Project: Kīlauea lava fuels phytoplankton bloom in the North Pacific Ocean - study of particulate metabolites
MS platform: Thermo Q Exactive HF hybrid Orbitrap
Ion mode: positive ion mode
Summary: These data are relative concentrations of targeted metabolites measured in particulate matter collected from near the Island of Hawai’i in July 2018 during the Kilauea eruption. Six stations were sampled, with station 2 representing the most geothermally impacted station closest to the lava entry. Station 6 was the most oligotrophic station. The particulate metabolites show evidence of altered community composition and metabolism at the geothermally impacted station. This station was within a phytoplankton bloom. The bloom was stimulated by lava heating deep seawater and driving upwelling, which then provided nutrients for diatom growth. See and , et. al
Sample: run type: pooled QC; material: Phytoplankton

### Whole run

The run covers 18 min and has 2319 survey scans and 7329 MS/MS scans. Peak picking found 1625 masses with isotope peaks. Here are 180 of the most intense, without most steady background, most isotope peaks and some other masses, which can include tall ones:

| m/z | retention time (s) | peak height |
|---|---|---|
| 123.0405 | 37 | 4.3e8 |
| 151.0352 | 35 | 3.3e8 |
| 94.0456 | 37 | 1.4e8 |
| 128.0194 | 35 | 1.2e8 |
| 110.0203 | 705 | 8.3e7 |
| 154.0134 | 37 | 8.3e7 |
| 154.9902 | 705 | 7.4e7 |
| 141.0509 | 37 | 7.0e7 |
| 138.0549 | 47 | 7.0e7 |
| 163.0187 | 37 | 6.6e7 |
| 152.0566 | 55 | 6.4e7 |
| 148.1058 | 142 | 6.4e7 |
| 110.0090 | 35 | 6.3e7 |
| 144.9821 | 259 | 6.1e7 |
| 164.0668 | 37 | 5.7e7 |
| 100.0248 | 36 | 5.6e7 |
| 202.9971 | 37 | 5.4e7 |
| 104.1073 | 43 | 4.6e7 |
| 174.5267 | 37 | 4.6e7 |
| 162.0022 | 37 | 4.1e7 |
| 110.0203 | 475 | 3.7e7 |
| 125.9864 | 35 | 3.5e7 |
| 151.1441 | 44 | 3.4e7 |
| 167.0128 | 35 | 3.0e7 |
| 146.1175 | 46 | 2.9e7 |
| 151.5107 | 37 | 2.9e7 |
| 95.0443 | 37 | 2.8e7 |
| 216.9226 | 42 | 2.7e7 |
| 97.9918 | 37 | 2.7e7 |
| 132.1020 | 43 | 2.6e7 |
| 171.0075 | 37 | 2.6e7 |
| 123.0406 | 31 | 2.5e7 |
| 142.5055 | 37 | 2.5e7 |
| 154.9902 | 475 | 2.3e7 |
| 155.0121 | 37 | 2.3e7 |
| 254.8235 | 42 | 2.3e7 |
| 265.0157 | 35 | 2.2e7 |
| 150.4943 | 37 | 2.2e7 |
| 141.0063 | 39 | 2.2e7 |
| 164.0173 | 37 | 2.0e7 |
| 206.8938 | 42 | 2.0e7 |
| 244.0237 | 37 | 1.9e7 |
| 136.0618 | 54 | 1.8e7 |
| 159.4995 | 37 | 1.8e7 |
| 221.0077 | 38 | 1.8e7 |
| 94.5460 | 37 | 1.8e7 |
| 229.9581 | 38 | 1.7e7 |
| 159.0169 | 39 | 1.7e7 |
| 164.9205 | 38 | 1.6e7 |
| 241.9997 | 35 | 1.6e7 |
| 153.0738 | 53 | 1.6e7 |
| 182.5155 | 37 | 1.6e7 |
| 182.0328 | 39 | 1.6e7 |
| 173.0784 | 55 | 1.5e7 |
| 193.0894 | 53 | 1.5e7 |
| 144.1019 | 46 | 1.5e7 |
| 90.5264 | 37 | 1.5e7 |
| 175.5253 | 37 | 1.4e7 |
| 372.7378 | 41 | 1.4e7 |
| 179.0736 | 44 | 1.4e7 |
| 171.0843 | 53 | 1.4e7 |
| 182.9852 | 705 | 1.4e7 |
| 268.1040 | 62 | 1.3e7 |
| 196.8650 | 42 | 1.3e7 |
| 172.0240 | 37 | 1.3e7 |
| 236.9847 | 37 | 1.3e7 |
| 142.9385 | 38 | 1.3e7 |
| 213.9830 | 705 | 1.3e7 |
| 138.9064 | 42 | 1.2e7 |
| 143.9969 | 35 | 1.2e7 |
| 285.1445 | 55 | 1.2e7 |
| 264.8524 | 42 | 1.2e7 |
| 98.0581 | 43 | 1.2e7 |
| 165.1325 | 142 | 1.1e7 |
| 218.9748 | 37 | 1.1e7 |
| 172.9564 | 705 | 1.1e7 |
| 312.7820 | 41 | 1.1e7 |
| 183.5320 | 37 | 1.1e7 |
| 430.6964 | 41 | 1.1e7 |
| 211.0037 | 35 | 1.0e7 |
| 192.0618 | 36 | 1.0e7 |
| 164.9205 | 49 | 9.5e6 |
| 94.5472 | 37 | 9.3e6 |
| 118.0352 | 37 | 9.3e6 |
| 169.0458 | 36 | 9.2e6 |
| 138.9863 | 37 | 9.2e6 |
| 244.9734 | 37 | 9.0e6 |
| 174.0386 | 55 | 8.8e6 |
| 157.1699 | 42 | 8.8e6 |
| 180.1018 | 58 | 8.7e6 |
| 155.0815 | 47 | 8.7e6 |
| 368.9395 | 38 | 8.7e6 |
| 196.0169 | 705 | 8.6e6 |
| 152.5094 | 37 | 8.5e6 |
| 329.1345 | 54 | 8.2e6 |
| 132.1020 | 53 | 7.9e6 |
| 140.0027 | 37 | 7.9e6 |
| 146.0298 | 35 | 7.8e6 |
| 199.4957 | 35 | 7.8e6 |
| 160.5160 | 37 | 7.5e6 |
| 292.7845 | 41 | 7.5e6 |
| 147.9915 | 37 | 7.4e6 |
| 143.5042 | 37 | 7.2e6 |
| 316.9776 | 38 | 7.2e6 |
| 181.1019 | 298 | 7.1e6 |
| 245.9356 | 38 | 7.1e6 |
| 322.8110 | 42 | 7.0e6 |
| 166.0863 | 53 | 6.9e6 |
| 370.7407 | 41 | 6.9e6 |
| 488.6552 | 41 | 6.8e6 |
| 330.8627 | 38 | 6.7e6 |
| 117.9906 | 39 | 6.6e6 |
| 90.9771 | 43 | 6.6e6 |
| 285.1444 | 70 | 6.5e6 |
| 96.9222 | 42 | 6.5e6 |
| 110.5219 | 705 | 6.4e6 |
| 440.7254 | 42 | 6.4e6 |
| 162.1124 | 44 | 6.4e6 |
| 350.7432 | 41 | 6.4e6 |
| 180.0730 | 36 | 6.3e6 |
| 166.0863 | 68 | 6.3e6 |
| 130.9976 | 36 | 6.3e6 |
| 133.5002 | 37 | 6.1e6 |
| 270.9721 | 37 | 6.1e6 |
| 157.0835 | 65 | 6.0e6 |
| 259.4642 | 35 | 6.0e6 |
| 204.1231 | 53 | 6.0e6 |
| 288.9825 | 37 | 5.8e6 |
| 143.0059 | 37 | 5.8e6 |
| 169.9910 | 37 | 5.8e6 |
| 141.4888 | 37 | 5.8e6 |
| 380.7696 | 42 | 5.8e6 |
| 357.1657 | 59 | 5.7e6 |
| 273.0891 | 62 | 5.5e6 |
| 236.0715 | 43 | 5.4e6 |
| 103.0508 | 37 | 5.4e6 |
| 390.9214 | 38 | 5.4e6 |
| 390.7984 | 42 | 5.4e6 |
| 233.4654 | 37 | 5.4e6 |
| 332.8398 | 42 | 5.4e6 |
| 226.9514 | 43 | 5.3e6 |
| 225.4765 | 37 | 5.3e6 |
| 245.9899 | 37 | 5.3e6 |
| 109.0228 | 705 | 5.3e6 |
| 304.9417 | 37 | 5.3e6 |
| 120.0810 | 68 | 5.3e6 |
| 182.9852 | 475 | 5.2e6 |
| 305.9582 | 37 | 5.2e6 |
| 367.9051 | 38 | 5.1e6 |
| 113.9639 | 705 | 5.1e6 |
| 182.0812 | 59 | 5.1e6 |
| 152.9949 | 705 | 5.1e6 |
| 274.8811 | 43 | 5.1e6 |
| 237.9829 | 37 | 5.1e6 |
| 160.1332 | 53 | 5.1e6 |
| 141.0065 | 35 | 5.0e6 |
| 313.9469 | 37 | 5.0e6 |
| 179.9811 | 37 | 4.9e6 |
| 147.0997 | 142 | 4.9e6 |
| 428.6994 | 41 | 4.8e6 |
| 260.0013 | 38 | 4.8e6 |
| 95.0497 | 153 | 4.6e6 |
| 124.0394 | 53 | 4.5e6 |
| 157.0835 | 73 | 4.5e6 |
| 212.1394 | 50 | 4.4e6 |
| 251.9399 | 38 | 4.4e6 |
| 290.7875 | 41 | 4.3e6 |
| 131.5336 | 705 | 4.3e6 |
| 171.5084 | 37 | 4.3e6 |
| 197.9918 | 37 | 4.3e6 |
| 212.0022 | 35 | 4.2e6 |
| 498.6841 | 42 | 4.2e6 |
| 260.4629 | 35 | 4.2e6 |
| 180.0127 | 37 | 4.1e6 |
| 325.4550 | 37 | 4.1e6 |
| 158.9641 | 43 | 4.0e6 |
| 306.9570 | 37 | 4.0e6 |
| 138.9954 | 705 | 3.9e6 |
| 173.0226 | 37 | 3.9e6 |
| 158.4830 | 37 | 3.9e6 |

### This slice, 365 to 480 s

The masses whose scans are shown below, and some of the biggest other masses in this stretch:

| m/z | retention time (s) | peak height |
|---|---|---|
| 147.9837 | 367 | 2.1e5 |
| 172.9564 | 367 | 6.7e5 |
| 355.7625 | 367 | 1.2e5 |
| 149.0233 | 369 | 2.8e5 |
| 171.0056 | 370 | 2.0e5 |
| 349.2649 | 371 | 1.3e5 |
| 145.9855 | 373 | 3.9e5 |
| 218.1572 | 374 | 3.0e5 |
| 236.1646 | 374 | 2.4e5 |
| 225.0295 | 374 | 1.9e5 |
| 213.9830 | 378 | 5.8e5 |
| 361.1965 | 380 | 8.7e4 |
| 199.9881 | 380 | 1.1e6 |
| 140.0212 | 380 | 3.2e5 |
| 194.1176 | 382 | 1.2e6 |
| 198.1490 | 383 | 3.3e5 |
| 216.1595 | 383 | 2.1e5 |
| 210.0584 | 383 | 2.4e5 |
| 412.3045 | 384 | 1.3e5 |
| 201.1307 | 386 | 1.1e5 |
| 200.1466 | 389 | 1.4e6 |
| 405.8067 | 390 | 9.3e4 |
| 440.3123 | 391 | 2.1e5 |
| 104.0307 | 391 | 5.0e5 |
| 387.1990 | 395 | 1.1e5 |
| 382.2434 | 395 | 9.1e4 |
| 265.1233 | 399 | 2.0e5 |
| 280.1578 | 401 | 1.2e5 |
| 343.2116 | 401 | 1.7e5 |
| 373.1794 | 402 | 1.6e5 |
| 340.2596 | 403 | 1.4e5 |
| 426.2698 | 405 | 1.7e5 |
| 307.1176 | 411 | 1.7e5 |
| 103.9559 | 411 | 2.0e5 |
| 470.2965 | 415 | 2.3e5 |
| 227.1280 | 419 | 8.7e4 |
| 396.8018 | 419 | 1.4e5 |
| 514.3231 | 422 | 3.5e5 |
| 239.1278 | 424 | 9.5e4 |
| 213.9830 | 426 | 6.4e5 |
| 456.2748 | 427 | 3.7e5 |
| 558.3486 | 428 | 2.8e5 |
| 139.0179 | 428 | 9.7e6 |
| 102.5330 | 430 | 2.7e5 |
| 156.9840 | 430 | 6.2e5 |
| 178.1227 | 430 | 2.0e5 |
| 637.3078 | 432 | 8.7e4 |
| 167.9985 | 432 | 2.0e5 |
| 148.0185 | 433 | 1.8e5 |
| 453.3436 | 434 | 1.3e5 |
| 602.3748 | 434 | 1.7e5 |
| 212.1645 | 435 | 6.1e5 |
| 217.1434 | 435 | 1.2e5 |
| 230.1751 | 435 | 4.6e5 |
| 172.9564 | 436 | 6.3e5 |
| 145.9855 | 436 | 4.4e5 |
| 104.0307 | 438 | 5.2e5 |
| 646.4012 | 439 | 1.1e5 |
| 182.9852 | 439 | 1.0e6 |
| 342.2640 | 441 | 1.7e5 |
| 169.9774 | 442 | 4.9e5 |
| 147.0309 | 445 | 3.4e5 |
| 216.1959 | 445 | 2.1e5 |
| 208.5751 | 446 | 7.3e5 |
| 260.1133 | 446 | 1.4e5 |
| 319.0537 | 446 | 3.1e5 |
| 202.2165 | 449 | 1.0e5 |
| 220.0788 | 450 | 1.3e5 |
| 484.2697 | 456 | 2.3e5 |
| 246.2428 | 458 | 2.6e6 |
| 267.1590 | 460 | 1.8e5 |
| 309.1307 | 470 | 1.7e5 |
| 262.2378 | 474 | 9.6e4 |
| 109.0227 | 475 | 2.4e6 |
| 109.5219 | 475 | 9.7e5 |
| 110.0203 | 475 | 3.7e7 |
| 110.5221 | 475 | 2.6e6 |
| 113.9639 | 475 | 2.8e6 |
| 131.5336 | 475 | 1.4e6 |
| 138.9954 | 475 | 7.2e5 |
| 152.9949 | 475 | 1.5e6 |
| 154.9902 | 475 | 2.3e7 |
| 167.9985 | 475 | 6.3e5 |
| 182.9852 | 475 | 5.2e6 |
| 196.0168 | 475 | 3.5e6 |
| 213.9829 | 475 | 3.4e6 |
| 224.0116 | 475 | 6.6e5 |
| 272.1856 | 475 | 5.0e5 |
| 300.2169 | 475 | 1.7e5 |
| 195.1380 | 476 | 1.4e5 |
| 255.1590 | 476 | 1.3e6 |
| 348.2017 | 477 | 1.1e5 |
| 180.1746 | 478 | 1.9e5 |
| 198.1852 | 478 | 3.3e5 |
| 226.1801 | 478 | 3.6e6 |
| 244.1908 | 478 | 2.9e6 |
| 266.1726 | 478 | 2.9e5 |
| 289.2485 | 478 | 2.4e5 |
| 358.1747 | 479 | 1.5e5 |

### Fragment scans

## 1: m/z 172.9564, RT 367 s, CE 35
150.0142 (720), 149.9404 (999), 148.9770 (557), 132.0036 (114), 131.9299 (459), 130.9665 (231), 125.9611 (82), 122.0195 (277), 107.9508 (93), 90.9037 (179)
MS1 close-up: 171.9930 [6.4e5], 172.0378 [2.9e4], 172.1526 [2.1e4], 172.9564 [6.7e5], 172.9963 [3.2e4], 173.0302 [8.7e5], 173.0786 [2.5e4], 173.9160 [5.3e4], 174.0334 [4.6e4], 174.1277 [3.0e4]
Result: Likely inorganic or metal-containing ion. (p = 0.80) The spectrum may be mixed.

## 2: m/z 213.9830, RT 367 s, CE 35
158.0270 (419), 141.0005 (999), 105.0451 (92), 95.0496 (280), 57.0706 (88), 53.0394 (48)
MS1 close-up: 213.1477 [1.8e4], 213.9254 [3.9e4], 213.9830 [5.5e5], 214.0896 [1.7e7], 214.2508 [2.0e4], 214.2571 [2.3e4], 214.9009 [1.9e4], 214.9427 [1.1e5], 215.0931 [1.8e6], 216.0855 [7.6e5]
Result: No formula scored well. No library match. The spectrum may be mixed.

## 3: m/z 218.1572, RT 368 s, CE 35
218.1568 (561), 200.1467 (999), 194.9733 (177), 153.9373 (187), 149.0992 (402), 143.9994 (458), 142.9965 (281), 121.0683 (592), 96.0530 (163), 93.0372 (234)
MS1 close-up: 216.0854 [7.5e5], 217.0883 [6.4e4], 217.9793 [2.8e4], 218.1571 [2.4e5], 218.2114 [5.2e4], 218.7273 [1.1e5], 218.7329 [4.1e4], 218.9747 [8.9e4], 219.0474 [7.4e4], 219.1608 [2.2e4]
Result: Precursor loses H2O to 200.1467. Fragment formulas: 200.1467 C11H22NS+, 121.0683 C5H13OS+. Best ion formula, uncertain: C11H24NOS+. (p = 0.56) The spectrum may be mixed.

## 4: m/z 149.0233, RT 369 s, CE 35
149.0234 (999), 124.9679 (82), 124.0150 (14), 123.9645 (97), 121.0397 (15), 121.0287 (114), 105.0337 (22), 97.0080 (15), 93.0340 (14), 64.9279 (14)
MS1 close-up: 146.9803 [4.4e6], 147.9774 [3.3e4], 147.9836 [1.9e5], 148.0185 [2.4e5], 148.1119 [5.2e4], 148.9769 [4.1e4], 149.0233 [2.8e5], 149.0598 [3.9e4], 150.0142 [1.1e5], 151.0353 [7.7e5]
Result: Precursor loses CO to 121.0287, CO2 to 105.0337. Fragment formulas: 121.0287 C7H5O2+, 105.0337 C7H5O+, 93.0340 C6H5O+. Best ion formula, uncertain: C8H5O3+.

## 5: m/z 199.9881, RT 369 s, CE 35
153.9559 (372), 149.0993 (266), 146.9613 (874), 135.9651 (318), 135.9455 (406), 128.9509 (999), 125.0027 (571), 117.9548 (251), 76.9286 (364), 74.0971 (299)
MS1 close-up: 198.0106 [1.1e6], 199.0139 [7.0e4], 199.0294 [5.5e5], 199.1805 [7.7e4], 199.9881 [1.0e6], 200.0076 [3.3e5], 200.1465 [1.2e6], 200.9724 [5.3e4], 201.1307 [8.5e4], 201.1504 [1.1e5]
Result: Likely inorganic or metal-containing ion. (p = 0.80) The spectrum may be mixed.

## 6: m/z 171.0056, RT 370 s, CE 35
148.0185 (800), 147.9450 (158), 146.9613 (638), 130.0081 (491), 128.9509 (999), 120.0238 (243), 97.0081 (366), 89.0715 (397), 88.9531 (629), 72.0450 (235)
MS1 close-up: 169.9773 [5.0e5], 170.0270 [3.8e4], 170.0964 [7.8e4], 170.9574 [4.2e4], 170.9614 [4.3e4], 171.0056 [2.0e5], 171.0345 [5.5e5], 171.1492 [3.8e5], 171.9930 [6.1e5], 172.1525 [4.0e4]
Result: Best ion formula, uncertain: C8H4NaO3+. Another ion of the same compound would help confirm this. Some main peaks are unassigned, so the spectrum may be mixed. The spectrum may be mixed.

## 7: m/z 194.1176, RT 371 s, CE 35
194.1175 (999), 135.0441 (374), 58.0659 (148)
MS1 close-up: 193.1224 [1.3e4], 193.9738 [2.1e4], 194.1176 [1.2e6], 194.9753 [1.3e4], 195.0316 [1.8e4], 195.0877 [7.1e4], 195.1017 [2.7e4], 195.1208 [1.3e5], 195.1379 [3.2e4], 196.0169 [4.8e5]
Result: Precursor loses C3H9N to 135.0441. Assigned product ions: 135.0441 C8H7O2+, 58.0659 C3H8N+. Tentatively (4-carboxyphenyl)methyl-trimethylazanium, C[N+](C)(C)Cc1ccc(C(=O)O)cc1 (C11H16NO2, [M]+). (p = 0.58).
Candidates for C11H16NO2 [M]+, with the chance of each: 58% (4-carboxyphenyl)methyl-trimethylazanium, C[N+](C)(C)Cc1ccc(C(=O)O)cc1; 6% (3-carboxyphenyl)methyl-trimethylazanium, C[N+](C)(C)Cc1cccc(C(=O)O)c1; 36% none of these

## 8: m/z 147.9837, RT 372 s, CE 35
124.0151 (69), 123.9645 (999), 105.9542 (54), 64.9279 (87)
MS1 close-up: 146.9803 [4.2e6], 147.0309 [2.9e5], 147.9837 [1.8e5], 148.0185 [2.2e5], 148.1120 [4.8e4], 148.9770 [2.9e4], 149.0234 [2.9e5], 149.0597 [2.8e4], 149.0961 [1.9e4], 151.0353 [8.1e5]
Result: Likely inorganic or metal-containing ion. (p = 0.80) The spectrum may be mixed.

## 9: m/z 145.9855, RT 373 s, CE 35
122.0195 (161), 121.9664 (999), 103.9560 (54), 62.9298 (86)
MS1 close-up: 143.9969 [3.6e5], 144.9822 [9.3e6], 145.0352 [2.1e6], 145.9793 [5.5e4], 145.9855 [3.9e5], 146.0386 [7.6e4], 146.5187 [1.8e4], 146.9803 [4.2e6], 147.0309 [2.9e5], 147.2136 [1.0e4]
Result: Likely inorganic or metal-containing ion. (p = 0.80)

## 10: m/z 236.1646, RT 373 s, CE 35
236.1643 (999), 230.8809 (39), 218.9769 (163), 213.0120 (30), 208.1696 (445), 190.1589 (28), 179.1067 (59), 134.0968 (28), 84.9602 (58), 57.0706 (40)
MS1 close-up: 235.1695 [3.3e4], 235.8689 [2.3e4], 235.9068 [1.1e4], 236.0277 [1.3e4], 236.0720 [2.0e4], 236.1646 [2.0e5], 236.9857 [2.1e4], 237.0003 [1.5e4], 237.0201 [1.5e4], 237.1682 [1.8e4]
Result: Assigned product ions: 208.1696 C13H22NO+, 190.1589 C13H20N+, 179.1067 C11H15O2+, 134.0968 C9H12N+, 57.0706 C4H9+. The ion is C14H22NO2+. (p = 0.93).
Candidates for C14H21NO2 [M+H]+, with the chance of each: 13% 4,5-ditert-butylpyridine-2-carboxylic acid, CC(C)(C)c1cnc(C(=O)O)cc1C(C)(C)C; 4% 5-octylpyridine-2-carboxylic acid, CCCCCCCCc1ccc(C(=O)O)nc1; 4% 5-(3,4,4-trimethylpentyl)pyridine-2-carboxylic acid, CC(CCc1ccc(C(=O)O)nc1)C(C)(C)C; 79% none of these

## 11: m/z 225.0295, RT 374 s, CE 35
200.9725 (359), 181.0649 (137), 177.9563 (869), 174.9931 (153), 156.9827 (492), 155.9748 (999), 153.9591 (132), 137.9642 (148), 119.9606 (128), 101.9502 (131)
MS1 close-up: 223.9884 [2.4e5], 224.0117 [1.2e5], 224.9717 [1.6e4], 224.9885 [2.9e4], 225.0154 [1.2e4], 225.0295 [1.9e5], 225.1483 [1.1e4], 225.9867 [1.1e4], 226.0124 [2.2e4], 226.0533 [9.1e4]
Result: Likely inorganic or metal-containing ion. (p = 0.80)

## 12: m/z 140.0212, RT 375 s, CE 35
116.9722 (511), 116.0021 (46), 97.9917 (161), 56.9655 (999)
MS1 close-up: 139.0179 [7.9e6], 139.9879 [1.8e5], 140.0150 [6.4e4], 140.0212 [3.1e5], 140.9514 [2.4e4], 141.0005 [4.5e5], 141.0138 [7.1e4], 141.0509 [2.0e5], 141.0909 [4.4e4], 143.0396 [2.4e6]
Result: Likely inorganic or metal-containing ion. (p = 0.80) The spectrum may be mixed.

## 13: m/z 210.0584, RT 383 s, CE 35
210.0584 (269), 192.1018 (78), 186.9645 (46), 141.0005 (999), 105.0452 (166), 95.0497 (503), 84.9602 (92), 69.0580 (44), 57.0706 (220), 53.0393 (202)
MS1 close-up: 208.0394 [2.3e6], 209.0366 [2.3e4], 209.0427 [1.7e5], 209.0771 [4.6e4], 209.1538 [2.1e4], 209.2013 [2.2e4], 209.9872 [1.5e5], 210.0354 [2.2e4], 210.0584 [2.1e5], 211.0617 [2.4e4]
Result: Assigned product ions: 141.0005 C6H5O2S+, 95.0497 C6H7O+, 57.0706 C4H9+, 53.0393 C4H5+. Best ion formula, uncertain: C10H12NO2S+. (p = 0.82)

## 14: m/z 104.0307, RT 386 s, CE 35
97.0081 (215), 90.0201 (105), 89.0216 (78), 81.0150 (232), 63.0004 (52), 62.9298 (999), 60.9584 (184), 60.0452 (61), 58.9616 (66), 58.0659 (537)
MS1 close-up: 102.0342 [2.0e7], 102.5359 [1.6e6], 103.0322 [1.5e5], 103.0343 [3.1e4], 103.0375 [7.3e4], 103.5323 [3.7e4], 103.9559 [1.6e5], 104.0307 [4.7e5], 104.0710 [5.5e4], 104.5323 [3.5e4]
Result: No formula scored well. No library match.

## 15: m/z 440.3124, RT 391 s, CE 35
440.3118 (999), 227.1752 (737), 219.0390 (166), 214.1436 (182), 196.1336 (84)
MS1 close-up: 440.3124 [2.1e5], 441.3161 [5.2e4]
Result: Tentative formulas, best first: C23H42N3O5+, score 0.60. If right, neutral C23H41N3O5, [M+H]+. Under C23H42N3O5+: fragment formulas: 227.1752 C12H23N2O2+, 214.1436 C11H20NO3+, 196.1336 C11H18NO2+. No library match.

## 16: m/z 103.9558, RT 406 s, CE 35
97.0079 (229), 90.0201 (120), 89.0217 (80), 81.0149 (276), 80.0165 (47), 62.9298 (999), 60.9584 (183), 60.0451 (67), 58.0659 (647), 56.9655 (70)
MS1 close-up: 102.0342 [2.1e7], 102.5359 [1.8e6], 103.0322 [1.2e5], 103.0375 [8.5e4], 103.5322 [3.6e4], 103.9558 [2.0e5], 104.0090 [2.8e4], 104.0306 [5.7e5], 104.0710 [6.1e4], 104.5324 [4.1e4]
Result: No formula scored well. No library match. The spectrum may be mixed.

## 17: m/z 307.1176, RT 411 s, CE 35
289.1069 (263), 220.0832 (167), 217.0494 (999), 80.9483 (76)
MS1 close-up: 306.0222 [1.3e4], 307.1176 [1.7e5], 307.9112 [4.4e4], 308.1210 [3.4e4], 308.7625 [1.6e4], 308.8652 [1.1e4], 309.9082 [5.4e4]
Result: Fragment formulas: 289.1069 C16H17O5+, 217.0494 C12H9O4+. Best ion formula, uncertain: C16H19O6+. (p = 0.82).
Candidates for C16H18O6 [M+H]+, with the chance of each: 11% Penithochromone A, O=C(O)CCCCCCc1cc(=O)c2c(O)cc(O)cc2o1; 89% none of these

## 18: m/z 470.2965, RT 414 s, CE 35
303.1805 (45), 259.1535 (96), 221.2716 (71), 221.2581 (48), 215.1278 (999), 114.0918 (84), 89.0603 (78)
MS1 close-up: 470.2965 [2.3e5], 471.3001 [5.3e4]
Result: Assigned ions: 215.1278 C11H19O4+, 89.0603 C4H9O2+. C21H44NO10+; most likely C21H40O10 as [M+NH4]+. No structure assigned. (p = 0.94).
Candidates for C21H40O10 [M+NH4]+, with the chance of each: 21% O=C(O)CCCCCCCC(=O)OCCOCCOCCOCCOCCOCCO (in silico); 79% none of these

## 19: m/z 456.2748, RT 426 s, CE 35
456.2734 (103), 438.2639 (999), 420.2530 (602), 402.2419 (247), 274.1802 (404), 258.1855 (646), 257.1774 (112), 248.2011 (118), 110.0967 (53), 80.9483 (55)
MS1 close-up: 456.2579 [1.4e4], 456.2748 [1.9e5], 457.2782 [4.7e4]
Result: Fragment formulas: 438.2639 C27H36NO4+, 420.2530 C27H34NO3+, 274.1802 C17H24NO2+, 258.1855 C17H24NO+. The ion is C27H38NO5+. (p = 0.99)

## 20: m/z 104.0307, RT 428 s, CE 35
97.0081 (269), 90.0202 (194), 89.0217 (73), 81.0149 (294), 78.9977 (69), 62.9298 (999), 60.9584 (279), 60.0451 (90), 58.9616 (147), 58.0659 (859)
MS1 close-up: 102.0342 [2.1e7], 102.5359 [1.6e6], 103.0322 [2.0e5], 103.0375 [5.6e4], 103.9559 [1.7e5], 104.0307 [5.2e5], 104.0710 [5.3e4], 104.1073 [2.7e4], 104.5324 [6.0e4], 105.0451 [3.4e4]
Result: No formula scored well. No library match.

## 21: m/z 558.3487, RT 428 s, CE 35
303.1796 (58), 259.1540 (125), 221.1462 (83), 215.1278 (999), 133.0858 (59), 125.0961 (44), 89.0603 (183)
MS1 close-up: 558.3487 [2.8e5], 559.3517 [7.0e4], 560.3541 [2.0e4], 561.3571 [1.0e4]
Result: Fragment formulas: 259.1540 C13H23O5+, 215.1278 C11H19O4+, 133.0858 C6H13O3+, 125.0961 C8H13O+, 89.0603 C4H9O2+. C25H52NO12+; most likely C25H48O12 as [M+NH4]+. No structure assigned. (p = 0.96).
Candidates for C25H48O12 [M+NH4]+, with the chance of each: 13% O=C(O)CCCCCCCC(=O)OCCOCCOCCOCCOCCOCCOCCOCCO (in silico); 9% O=C(CCCCCCCC(=O)OCCOCCOCCOCCO)OCCOCCOCCOCCO (in silico); 78% none of these

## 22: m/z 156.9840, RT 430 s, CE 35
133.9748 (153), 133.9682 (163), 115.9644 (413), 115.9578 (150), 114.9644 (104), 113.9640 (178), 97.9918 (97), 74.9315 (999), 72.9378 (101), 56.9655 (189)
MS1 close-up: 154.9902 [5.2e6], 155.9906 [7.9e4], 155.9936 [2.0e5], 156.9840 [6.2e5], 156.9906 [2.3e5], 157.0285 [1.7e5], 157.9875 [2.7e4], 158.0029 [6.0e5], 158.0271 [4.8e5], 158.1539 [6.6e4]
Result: Likely inorganic or metal-containing ion. (p = 0.80)

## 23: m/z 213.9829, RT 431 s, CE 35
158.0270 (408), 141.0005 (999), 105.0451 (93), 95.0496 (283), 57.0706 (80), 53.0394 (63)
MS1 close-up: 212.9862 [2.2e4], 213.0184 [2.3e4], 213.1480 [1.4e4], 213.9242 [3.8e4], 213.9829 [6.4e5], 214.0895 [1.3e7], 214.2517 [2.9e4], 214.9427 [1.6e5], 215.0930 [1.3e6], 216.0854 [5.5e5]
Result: No formula scored well. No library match. The spectrum may be mixed.

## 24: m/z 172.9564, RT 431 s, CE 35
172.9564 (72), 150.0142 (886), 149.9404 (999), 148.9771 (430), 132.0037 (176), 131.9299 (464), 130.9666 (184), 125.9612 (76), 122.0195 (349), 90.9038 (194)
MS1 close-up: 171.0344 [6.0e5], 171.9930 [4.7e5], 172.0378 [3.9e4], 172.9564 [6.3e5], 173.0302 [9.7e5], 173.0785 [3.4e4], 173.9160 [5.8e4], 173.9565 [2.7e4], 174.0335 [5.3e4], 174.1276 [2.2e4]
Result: Likely inorganic or metal-containing ion. (p = 0.80) The spectrum may be mixed.

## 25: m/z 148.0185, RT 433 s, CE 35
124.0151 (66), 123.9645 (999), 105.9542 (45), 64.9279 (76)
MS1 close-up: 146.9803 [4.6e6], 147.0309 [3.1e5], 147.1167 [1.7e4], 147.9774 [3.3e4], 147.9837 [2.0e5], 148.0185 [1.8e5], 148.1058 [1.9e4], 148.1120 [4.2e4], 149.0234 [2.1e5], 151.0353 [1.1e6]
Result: Likely inorganic or metal-containing ion. (p = 0.80) The spectrum may be mixed.

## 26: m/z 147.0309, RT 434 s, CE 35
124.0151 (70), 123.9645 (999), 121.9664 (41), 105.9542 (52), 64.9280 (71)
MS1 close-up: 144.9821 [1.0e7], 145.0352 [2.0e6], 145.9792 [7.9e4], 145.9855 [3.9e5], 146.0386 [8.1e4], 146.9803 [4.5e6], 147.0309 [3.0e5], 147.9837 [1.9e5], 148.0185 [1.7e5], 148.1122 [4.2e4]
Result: Likely inorganic or metal-containing ion. (p = 0.80) The spectrum may be mixed.

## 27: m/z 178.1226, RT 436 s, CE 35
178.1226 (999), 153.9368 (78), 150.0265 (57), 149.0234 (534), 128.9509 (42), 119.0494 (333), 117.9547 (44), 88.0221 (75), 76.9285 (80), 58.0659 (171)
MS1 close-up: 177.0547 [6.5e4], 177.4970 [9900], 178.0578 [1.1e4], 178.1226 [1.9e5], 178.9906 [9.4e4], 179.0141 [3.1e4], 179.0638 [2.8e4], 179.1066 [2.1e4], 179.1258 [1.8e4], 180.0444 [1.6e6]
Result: Precursor loses C3H9N to 119.0494. Fragments: 119.0494 C8H7O+, 58.0659 C3H8N+. Best ion formula, uncertain: C11H16NO+.

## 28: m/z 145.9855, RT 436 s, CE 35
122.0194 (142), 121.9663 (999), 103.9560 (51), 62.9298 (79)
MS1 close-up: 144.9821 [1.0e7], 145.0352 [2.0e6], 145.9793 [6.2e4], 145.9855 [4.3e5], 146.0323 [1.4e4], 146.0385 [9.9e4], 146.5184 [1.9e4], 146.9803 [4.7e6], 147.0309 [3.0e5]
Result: Likely inorganic or metal-containing ion. (p = 0.80)

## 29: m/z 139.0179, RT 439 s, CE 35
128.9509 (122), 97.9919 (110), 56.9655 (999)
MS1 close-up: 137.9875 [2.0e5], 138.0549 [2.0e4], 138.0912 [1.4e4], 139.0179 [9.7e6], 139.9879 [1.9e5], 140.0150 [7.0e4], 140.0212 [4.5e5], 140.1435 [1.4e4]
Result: Likely inorganic or metal-containing ion. (p = 0.80)

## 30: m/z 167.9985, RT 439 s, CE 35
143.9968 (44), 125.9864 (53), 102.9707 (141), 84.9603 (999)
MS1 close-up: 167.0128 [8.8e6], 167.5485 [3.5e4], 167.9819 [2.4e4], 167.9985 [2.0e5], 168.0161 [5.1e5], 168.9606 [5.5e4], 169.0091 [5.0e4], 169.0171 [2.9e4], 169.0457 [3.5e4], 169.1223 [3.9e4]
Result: Likely inorganic or metal-containing ion. (p = 0.80) The spectrum may be mixed.

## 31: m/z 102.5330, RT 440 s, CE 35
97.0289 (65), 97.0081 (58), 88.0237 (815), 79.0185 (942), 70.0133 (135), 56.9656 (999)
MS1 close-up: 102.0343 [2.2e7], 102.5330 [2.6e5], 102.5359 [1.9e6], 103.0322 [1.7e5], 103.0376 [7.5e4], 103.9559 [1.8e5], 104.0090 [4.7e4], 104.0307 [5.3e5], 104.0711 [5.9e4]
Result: No formula scored well. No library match. The spectrum may be mixed.

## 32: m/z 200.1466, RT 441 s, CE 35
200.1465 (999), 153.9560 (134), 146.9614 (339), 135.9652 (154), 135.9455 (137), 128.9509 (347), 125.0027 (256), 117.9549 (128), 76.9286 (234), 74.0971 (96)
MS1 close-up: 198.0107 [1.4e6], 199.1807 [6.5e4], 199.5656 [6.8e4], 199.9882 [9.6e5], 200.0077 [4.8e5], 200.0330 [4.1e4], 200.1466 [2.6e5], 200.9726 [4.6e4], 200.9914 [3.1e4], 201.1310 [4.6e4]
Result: No formula scored well. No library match. The spectrum may be mixed.

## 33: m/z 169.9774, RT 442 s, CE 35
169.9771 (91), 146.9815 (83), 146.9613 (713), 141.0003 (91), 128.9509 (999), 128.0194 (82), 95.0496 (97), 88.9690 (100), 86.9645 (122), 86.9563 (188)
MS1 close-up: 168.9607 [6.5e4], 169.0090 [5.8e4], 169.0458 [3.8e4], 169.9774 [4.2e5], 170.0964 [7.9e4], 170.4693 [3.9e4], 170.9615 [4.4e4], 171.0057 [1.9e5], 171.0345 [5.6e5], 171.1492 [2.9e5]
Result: Likely inorganic or metal-containing ion. (p = 0.80)

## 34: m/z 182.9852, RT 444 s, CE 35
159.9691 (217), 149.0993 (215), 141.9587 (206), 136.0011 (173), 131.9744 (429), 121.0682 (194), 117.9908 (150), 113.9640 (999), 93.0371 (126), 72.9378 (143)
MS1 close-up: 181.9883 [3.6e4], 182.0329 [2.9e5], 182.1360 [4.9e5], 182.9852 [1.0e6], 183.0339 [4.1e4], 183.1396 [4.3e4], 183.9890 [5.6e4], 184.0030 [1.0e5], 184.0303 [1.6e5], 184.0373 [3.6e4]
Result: Likely inorganic or metal-containing ion. (p = 0.80)

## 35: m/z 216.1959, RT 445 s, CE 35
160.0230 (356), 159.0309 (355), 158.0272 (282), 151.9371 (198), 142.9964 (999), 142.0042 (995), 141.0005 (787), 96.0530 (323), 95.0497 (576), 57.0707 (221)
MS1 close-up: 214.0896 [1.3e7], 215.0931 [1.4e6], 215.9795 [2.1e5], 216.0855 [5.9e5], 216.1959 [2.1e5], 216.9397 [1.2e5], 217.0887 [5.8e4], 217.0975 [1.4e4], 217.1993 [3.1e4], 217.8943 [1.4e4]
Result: Fragment formulas: 95.0497 C6H7O+, 57.0707 C4H9+. Best ion formula, uncertain: C12H26NO2+. Some main peaks are unassigned, so the spectrum may be mixed. The spectrum may be mixed.

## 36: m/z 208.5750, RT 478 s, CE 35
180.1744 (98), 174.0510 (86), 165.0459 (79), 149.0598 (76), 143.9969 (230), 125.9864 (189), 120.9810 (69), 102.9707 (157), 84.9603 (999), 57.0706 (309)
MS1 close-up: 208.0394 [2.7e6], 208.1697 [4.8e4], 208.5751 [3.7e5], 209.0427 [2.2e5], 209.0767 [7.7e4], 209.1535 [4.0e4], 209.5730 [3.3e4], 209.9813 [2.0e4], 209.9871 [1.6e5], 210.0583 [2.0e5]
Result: Likely inorganic or metal-containing ion. A better scan would help confirm this. (p = 0.78) The spectrum may be mixed.

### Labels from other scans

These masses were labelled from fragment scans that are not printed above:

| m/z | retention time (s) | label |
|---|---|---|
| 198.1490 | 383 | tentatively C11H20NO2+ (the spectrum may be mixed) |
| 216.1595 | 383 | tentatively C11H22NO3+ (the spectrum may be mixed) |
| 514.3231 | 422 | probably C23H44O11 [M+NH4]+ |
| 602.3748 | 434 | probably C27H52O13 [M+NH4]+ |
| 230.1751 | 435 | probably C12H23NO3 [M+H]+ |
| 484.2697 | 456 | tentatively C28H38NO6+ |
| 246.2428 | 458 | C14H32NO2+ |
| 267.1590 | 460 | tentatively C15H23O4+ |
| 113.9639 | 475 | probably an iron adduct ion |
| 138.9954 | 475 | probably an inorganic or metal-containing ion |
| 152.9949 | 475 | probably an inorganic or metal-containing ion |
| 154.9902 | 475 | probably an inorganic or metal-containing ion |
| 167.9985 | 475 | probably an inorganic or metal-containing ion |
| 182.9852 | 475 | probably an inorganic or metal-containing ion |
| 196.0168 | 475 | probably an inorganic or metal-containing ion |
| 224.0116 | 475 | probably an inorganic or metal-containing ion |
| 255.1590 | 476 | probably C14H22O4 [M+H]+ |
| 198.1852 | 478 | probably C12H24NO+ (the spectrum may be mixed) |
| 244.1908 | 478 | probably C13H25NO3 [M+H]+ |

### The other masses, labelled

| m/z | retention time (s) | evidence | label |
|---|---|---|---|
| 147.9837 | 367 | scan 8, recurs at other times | probably an inorganic or metal-containing ion (perhaps background, or a peak's tail) |
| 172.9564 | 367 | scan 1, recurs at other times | probably an inorganic or metal-containing ion (perhaps background, or a peak's tail) |
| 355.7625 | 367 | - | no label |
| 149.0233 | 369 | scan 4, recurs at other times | tentatively C8H5O3+ (perhaps background, or a peak's tail) |
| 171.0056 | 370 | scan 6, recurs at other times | tentatively C8H4NaO3+ (the spectrum may be mixed) (perhaps background, or a peak's tail) |
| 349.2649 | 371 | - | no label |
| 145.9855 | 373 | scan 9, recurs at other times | probably an inorganic or metal-containing ion (perhaps background, or a peak's tail) |
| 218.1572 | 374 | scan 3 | tentatively C11H24NOS+ (the spectrum may be mixed) |
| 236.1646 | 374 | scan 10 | C14H22NO2+ |
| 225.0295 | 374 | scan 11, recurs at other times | probably an inorganic or metal-containing ion (perhaps background, or a peak's tail) |
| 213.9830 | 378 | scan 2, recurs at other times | no label (perhaps background, or a peak's tail) |
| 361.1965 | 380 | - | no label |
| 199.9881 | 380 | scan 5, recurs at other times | probably an inorganic or metal-containing ion (perhaps background, or a peak's tail) |
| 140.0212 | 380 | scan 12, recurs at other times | probably an inorganic or metal-containing ion (perhaps background, or a peak's tail) |
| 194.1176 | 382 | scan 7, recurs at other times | tentatively (4-carboxyphenyl)methyl-trimethylazanium, C11H16NO2 [M]+, usually a lab contaminant (perhaps background, or a peak's tail) |
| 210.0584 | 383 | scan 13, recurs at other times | tentatively C10H12NO2S+ (perhaps background, or a peak's tail) |
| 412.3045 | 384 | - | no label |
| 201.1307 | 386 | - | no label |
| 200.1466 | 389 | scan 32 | no label |
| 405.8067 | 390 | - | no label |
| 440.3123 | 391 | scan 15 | no label |
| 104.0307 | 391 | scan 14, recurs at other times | no label (perhaps background, or a peak's tail) |
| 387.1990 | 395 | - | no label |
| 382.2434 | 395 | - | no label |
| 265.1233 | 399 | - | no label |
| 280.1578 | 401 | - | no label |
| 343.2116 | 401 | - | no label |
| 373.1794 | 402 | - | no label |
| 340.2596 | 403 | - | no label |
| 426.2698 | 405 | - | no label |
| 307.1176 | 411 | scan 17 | tentatively C16H19O6+ |
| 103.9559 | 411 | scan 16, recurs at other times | no label (perhaps background, or a peak's tail) |
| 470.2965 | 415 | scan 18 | probably C21H40O10 [M+NH4]+ |
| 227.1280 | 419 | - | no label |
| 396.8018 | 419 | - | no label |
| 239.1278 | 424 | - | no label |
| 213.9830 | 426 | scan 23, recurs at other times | no label (perhaps background, or a peak's tail) |
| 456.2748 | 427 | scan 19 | C27H38NO5+ |
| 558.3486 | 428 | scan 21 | probably C25H48O12 [M+NH4]+ |
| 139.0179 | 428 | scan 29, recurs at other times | probably an inorganic or metal-containing ion (perhaps background, or a peak's tail) |
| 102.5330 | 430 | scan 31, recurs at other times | no label (perhaps background, or a peak's tail) |
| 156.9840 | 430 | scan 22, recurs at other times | probably an inorganic or metal-containing ion (perhaps background, or a peak's tail) |
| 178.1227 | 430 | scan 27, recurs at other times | tentatively C11H16NO+ (perhaps background, or a peak's tail) |
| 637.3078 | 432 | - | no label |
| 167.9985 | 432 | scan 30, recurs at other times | probably an inorganic or metal-containing ion (perhaps background, or a peak's tail) |
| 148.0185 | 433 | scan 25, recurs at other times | probably an inorganic or metal-containing ion (perhaps background, or a peak's tail) |
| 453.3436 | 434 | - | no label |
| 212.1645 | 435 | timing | probably [M+H-H2O]+ of the molecule that gives 230.1751 (C12H23NO3) |
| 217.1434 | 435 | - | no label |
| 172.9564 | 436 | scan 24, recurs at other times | probably an inorganic or metal-containing ion (perhaps background, or a peak's tail) |
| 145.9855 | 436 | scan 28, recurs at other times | probably an inorganic or metal-containing ion (perhaps background, or a peak's tail) |
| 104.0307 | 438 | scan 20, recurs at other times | no label (perhaps background, or a peak's tail) |
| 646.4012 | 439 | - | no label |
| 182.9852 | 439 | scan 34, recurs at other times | probably an inorganic or metal-containing ion (perhaps background, or a peak's tail) |
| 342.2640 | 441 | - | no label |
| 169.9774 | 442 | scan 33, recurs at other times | probably an inorganic or metal-containing ion (perhaps background, or a peak's tail) |
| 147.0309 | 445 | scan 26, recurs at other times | probably an inorganic or metal-containing ion (perhaps background, or a peak's tail) |
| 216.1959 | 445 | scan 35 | tentatively C12H26NO2+ (the spectrum may be mixed) |
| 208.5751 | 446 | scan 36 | probably an inorganic or metal-containing ion |
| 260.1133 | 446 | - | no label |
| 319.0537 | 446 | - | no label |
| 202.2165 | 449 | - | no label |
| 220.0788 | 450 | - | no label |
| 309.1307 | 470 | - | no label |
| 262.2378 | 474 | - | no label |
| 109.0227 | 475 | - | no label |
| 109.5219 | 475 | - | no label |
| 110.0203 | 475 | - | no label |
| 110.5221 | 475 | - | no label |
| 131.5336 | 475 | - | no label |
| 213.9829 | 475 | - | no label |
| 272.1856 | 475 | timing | probably [M+NH4]+ of the molecule that gives 255.1590 (C14H22O4) |
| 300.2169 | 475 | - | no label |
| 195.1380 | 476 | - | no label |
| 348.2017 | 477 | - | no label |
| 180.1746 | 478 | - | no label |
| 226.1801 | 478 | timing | probably [M+H-H2O]+ of the molecule that gives 244.1908 (C13H25NO3) |
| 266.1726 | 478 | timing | probably [M+Na]+ of the molecule that gives 244.1908 (C13H25NO3) |
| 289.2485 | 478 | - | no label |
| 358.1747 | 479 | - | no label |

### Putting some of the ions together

- At 435 s, 2 masses probably come from one molecule, C12H23NO3: 230.1751 [M+H]+ and 212.1645 [M+H-H2O]+.
- At 476 s, 2 masses probably come from one molecule, C14H22O4: 255.1590 [M+H]+ and 272.1856 [M+NH4]+.
- At 478 s, 3 masses probably come from one molecule, C13H25NO3: 244.1908 [M+H]+, 266.1726 [M+Na]+ and 226.1801 [M+H-H2O]+.